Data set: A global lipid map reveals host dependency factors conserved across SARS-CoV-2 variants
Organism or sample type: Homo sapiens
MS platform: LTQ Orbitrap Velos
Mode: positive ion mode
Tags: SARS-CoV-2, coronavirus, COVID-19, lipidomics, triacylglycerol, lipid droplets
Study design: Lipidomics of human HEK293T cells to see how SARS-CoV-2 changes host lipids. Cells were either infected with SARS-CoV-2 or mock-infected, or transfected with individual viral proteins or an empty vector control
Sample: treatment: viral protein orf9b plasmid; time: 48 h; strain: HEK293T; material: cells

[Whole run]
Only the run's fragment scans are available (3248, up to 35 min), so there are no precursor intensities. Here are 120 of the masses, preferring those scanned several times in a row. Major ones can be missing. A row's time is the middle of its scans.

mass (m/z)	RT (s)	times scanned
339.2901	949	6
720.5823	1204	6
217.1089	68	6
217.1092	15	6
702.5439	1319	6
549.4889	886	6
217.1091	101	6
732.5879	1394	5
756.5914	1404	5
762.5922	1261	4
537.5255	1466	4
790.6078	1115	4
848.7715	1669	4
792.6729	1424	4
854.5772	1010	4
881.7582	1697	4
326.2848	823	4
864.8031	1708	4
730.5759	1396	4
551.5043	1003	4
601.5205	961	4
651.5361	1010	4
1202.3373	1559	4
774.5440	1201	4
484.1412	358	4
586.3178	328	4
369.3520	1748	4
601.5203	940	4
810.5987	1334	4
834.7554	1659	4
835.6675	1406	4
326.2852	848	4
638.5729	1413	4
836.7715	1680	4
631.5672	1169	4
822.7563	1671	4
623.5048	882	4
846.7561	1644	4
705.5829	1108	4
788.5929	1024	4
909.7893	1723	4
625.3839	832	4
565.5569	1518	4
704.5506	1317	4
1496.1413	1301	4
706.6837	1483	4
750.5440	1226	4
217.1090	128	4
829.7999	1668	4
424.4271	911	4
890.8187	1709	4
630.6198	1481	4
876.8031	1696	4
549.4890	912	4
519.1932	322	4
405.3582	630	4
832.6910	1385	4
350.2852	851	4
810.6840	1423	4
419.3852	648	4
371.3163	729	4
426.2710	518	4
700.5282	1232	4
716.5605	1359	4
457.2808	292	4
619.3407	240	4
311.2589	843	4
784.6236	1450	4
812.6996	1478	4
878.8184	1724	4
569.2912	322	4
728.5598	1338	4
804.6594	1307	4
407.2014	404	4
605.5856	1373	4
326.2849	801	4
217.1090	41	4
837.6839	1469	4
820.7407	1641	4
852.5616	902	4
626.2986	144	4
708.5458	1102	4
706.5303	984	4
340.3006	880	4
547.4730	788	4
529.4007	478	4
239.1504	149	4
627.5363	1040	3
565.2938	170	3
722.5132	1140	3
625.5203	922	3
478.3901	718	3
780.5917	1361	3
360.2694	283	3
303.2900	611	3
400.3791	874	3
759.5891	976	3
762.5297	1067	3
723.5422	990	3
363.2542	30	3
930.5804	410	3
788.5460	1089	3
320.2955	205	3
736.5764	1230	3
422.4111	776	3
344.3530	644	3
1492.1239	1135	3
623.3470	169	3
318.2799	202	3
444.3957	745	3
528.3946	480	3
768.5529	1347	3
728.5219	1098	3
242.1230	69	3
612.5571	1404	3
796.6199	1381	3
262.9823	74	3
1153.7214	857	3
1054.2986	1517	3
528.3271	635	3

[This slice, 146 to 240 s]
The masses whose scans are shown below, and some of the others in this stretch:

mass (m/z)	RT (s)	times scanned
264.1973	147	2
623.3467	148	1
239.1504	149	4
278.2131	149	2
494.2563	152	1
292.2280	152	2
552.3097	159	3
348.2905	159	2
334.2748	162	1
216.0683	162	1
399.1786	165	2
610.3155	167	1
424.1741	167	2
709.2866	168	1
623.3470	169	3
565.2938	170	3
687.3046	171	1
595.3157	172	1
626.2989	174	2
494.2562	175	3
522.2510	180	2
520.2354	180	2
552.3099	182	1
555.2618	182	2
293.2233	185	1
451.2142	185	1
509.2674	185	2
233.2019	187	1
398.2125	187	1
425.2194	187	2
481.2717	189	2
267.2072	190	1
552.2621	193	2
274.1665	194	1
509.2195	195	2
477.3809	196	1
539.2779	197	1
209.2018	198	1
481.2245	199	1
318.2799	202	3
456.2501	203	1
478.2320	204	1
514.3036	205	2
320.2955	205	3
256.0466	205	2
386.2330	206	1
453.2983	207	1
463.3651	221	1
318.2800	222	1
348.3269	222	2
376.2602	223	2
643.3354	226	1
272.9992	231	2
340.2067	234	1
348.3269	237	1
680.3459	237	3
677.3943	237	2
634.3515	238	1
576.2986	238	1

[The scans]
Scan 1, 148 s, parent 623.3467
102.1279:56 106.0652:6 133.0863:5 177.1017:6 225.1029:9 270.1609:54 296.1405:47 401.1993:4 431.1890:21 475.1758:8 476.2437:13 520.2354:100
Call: Small ions: 133.0863 C6H13O3+, 106.0652 C7H8N+, 102.1279 C6H16N+. Formula: undetermined. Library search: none.

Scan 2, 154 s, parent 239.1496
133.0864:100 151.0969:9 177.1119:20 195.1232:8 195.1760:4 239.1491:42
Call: [M+H]+ of C10H22O6: pentaethylene glycol, OCCOCCOCCOCCOCCO. Likely class: Organooxygen compounds.
Possible structures for C10H22O6 [M+H]+ (probability):
- pentaethylene glycol, OCCOCCOCCOCCOCCO: 0.93
- none of these: 0.07
Fragment ions:
- 239.1491 = C10H23O6+ precursor
- 195.1232 = C8H19O5+ (loss of C2H4O)
- 177.1119 = C8H17O4+ (loss of C2H6O2)
- 151.0969 = C6H15O4+ (loss of C4H8O2)
- 133.0864 = C6H13O3+

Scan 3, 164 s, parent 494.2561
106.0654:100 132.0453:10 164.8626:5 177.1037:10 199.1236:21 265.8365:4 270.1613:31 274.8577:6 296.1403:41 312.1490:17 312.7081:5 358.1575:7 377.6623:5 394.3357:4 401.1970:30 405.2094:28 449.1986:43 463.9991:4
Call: Ion formula probably C30H32N5O2+.
Fragment ions:
- 449.1986 = C28H25N4O2+ (loss of C2H7N)
- 401.1970 = C24H25N4O2+ (loss of C6H7N)
- 296.1403 = C17H18N3O2+
- 270.1613 = C16H20N3O+
- 199.1236 = C13H15N2+
- 132.0453 = C8H6NO+
- 106.0654 = C7H8N+

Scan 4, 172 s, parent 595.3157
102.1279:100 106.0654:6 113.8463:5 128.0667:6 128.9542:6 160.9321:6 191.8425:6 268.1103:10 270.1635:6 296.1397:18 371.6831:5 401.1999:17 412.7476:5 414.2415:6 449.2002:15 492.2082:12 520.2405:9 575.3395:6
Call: Small ions: 106.0654 C7H8N+, 102.1279 C6H16N+. Formula: undetermined. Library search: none.

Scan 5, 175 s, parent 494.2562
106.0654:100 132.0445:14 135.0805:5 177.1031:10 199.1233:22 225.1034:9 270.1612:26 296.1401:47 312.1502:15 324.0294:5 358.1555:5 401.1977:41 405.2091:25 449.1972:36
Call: Ion formula probably C30H32N5O2+.
Fragment ions:
- 449.1972 = C28H25N4O2+ (loss of C2H7N)
- 405.2091 = C27H25N4+ (loss of C3H7NO2)
- 401.1977 = C24H25N4O2+ (loss of C6H7N)
- 358.1555 = C22H20N3O2+
- 312.1502 = C21H18N3+
- 296.1401 = C17H18N3O2+
- 270.1612 = C16H20N3O+
- 225.1034 = C14H13N2O+
- 199.1233 = C13H15N2+
- 177.1031 = C10H13N2O+
- 135.0805 = C9H11O+
- 132.0445 = C8H6NO+
- 106.0654 = C7H8N+

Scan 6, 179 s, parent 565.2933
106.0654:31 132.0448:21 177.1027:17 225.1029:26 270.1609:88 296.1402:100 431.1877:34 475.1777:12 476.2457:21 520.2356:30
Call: Neutral losses: C2H7N to 520.2356. Small ions: 106.0654 C7H8N+. Formula: undetermined. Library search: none.

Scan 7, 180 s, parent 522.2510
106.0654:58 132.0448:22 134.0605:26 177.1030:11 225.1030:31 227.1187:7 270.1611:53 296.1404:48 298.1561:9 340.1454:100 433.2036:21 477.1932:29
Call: Ion formula probably C31H32N5O3+.
Fragment ions:
- 477.1932 = C29H25N4O3+ (loss of C2H7N)
- 433.2036 = C28H25N4O+ (loss of C3H7NO2)
- 340.1454 = C22H18N3O+
- 298.1561 = C17H20N3O2+
- 296.1404 = C17H18N3O2+
- 270.1611 = C16H20N3O+
- 227.1187 = C14H15N2O+
- 225.1030 = C14H13N2O+
- 177.1030 = C10H13N2O+
- 134.0605 = C8H8NO+
- 132.0448 = C8H6NO+
- 106.0654 = C7H8N+

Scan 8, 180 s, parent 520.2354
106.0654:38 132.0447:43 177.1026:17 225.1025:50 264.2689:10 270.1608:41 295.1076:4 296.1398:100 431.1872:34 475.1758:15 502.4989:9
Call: Small ions: 106.0654 C7H8N+. Formula: undetermined. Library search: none.

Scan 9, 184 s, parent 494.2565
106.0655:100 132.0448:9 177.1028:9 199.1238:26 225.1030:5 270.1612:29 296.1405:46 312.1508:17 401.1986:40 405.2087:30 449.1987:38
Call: Ion formula probably C30H32N5O2+.
Fragment ions:
- 449.1987 = C28H25N4O2+ (loss of C2H7N)
- 405.2087 = C27H25N4+ (loss of C3H7NO2)
- 401.1986 = C24H25N4O2+ (loss of C6H7N)
- 312.1508 = C21H18N3+
- 296.1405 = C17H18N3O2+
- 270.1612 = C16H20N3O+
- 225.1030 = C14H13N2O+
- 199.1238 = C13H15N2+
- 177.1028 = C10H13N2O+
- 132.0448 = C8H6NO+
- 106.0655 = C7H8N+

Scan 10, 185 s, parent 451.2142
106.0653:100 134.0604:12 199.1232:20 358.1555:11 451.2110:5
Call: Small ions: 106.0653 C7H8N+. Candidate ion formulas, none certain: C28H27N4O2+, score 0.20. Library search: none.

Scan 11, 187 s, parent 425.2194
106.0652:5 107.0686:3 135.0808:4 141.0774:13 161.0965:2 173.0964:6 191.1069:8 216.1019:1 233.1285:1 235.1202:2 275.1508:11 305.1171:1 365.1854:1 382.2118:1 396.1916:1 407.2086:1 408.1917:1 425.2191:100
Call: Likely formula C23H28N4O4 ([M+H]+, ion C23H29N4O4+). Likely class: Benzene and substituted derivatives.
Fragment ions:
- 425.2191 = C23H29N4O4+ precursor
- 408.1917 = C23H26N3O4+ (loss of NH3)
- 407.2086 = C23H27N4O3+ (loss of H2O)
- 396.1916 = C22H26N3O4+ (loss of CH3N)
- 305.1171 = C20H17O3+
- 275.1508 = C14H19N4O2+
- 235.1202 = C11H15N4O2+
- 233.1285 = C13H17N2O2+
- 216.1019 = C13H14NO2+
- 191.1069 = C12H15O2+
- 173.0964 = C12H13O+
- 161.0965 = C11H13O+
- 141.0774 = C5H9N4O+
- 135.0808 = C9H11O+
- 106.0652 = C7H8N+

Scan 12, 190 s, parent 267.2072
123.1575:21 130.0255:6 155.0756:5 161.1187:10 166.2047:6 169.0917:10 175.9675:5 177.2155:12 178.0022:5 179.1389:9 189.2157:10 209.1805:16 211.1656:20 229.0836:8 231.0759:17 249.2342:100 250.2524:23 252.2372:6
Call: Ion formula probably C15H27N2O2+. Much of the strong signal is not assigned to this ion.

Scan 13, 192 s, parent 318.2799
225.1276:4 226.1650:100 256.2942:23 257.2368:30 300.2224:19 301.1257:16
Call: Ion formula probably C21H36NO+. This scan alone may not settle the call. Much of the strong signal is not assigned to this ion.

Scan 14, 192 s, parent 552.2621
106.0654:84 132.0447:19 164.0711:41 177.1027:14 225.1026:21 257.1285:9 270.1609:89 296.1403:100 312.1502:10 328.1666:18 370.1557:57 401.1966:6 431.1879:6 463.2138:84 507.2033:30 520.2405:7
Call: Ion formula probably C32H34N5O4+.
Fragment ions:
- 507.2033 = C30H27N4O4+ (loss of C2H7N)
- 463.2138 = C29H27N4O2+ (loss of C3H7NO2)
- 431.1879 = C28H23N4O+
- 370.1557 = C23H20N3O2+
- 328.1666 = C18H22N3O3+
- 312.1502 = C21H18N3+
- 296.1403 = C17H18N3O2+
- 270.1609 = C16H20N3O+
- 257.1285 = C15H17N2O2+
- 225.1026 = C14H13N2O+
- 177.1027 = C10H13N2O+
- 164.0711 = C9H10NO2+
- 132.0447 = C8H6NO+
- 106.0654 = C7H8N+

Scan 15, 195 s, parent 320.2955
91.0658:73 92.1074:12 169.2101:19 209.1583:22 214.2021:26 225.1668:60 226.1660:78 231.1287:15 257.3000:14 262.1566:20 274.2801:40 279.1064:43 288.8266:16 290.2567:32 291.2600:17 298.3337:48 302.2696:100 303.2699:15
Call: Ion formula probably C21H38NO+. This scan alone may not settle the call. Much of the strong signal is not assigned to this ion.

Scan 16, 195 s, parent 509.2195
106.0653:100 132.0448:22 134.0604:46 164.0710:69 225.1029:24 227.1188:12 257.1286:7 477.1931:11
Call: Neutral losses: CH4O to 477.1931. Small ions: 106.0653 C7H8N+. Candidate ion formulas, none certain: C30H29N4O4+, score 0.26. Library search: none.

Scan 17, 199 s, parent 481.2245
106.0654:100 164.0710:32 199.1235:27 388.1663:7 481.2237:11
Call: Likely formula C29H28N4O3 ([M+H]+, ion C29H29N4O3+).
Possible structures for C29H28N4O3 [M+H]+ (probability):
- COC(=O)Nc1ccc(Cc2ccc(NC(=O)Nc3ccc(Cc4ccc(N)cc4)cc3)cc2)cc1 (in silico): 0.18
- none of these: 0.82
Fragment ions:
- 481.2237 = C29H29N4O3+ precursor
- 388.1663 = C23H22N3O3+ (loss of C6H7N)
- 199.1235 = C13H15N2+
- 164.0710 = C9H10NO2+
- 106.0654 = C7H8N+

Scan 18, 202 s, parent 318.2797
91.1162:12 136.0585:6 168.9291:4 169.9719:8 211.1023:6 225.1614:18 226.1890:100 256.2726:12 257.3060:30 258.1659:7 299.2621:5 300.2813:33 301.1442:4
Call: Ion formula probably C21H36NO+. Much of the strong signal is not assigned to this ion.

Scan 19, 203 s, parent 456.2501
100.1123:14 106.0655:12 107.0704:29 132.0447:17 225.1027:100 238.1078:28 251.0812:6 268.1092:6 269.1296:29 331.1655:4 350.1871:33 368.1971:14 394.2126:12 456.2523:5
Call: Likely formula C25H33N3O5 ([M+H]+, ion C25H34N3O5+).
Possible structures for C25H33N3O5 [M+H]+ (probability):
- O=C(Nc1ccc(Cc2ccc(NC(=O)OCCOCCO)cc2)cc1)NC1CCCCC1 (in silico): 0.13
- none of these: 0.87
Fragment ions:
- 456.2523 = C25H34N3O5+ precursor
- 394.2126 = C23H28N3O3+ (loss of C2H6O2)
- 368.1971 = C21H26N3O3+ (loss of C4H8O2)
- 350.1871 = C21H24N3O2+
- 331.1655 = C18H23N2O4+
- 269.1296 = C16H17N2O2+
- 268.1092 = C15H14N3O2+
- 251.0812 = C15H11N2O2+
- 238.1078 = C12H16NO4+
- 225.1027 = C14H13N2O+
- 132.0447 = C8H6NO+
- 107.0704 = C4H11O3+
- 106.0655 = C7H8N+
- 100.1123 = C6H14N+

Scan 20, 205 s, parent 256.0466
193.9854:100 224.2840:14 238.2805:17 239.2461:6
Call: Composition C11H14NO2S2+; not identified further. This scan alone may not settle the call.
Fragment ions:
- 193.9854 = C9H6OS2+•

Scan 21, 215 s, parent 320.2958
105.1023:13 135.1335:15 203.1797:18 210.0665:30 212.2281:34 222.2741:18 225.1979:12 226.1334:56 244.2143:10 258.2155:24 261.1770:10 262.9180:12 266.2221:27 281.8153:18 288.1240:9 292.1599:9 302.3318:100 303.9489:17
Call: Ion formula probably C21H38NO+. This scan alone may not settle the call. Much of the strong signal is not assigned to this ion.

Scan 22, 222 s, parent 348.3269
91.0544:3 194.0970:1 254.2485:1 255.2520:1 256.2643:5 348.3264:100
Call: Composition C23H42NO+; not identified further.
Possible structures (probability):
- C[N+](C)(CCCCCCCCCCCCCCO)Cc1ccccc1 as [M]+ (in silico): 0.11
- CN(CCCCCCCCCCCCCCCO)Cc1ccccc1 as [M+H]+ (in silico): 0.03
- none of these: 0.86
Fragment ions:
- 348.3264 = C23H42NO+ precursor
- 256.2643 = C16H34NO+ (loss of C7H8)
- 254.2485 = C16H32NO+ (loss of C7H10)
- 91.0544 = C7H7+

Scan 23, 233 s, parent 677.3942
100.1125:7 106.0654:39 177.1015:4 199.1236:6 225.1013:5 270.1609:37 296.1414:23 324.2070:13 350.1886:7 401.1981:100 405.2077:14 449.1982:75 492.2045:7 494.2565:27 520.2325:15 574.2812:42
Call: Small ions: 106.0654 C7H8N+, 100.1125 C6H14N+. Formula: undetermined. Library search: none.

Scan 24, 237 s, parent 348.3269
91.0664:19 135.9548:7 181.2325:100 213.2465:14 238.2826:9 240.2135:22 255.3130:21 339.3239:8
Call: Ion formula probably C23H42NO+. This scan alone may not settle the call. Much of the strong signal is not assigned to this ion.

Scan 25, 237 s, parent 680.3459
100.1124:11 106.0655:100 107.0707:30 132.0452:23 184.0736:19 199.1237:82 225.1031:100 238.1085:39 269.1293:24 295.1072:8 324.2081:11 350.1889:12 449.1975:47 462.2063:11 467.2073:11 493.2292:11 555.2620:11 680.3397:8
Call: Likely formula C39H45N5O6 ([M+H]+, ion C39H46N5O6+).
Fragment ions:
- 680.3397 = C39H46N5O6+ precursor
- 555.2620 = C32H35N4O5+
- 467.2073 = C28H27N4O3+
- 350.1889 = C23H26O3+•
- 324.2081 = C20H26N3O+
- 269.1293 = C16H17N2O2+
- 225.1031 = C14H13N2O+
- 199.1237 = C13H15N2+
- 132.0452 = C8H6NO+
- 106.0655 = C7H8N+
- 100.1124 = C6H14N+

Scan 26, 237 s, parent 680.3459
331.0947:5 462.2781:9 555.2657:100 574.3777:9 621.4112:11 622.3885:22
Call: Likely formula C39H45N5O6 ([M+H]+, ion C39H46N5O6+). This scan alone may not settle the call.
Fragment ions:
- 555.2657 = C37H35N2O3+

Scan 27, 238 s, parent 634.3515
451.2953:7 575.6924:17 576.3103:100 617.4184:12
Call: Candidate ion formulas, none certain: C34H53NO8P+, score 0.09. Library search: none.

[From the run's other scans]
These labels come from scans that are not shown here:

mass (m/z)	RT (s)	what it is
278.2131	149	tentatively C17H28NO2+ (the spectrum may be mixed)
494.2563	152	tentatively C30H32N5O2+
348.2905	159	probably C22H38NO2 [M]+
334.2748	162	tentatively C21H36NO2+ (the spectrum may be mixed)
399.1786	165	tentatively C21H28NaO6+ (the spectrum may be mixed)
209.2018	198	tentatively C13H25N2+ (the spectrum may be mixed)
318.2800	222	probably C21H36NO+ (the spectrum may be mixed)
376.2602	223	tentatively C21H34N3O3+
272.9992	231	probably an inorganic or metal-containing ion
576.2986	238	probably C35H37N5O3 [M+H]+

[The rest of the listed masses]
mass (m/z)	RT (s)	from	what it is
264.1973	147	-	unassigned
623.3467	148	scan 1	unassigned
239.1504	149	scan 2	pentaethylene glycol, C10H22O6 [M+H]+, usually a lab contaminant
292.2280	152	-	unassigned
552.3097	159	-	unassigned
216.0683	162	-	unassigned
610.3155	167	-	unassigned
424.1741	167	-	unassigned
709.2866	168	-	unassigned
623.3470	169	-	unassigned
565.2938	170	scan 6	unassigned
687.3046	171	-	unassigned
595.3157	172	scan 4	unassigned
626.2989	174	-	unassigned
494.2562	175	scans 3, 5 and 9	tentatively C30H32N5O2+
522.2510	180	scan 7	tentatively C31H32N5O3+
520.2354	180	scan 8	unassigned
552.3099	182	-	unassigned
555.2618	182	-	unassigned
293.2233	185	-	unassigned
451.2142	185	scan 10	unassigned
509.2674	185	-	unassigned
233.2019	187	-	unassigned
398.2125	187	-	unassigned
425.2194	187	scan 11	probably C23H28N4O4 [M+H]+
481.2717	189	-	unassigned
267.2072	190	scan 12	tentatively C15H27N2O2+ (the spectrum may be mixed)
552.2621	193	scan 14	tentatively C32H34N5O4+
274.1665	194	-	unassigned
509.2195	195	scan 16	unassigned
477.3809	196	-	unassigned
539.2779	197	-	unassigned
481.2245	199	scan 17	probably C29H28N4O3 [M+H]+
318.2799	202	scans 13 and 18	tentatively C21H36NO+ (the spectrum may be mixed)
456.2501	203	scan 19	probably C25H33N3O5 [M+H]+
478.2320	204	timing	probably [M+Na]+ of the molecule that gives 456.2501 (C25H33N3O5)
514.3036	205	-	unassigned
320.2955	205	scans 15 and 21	tentatively C21H38NO+ (the spectrum may be mixed)
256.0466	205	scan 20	probably C11H14NO2S2+
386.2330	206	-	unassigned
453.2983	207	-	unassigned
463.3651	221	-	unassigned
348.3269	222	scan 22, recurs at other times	C23H42NO+ (perhaps background, or a peak's tail)
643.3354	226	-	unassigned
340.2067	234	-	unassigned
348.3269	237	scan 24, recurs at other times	tentatively C23H42NO+ (the spectrum may be mixed) (perhaps background, or a peak's tail)
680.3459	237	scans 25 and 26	probably C39H45N5O6 [M+H]+
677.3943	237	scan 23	unassigned
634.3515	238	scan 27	unassigned

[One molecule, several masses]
- At 203 s, 2 masses probably come from one molecule, C25H33N3O5: 456.2501 [M+H]+ and 478.2320 [M+Na]+.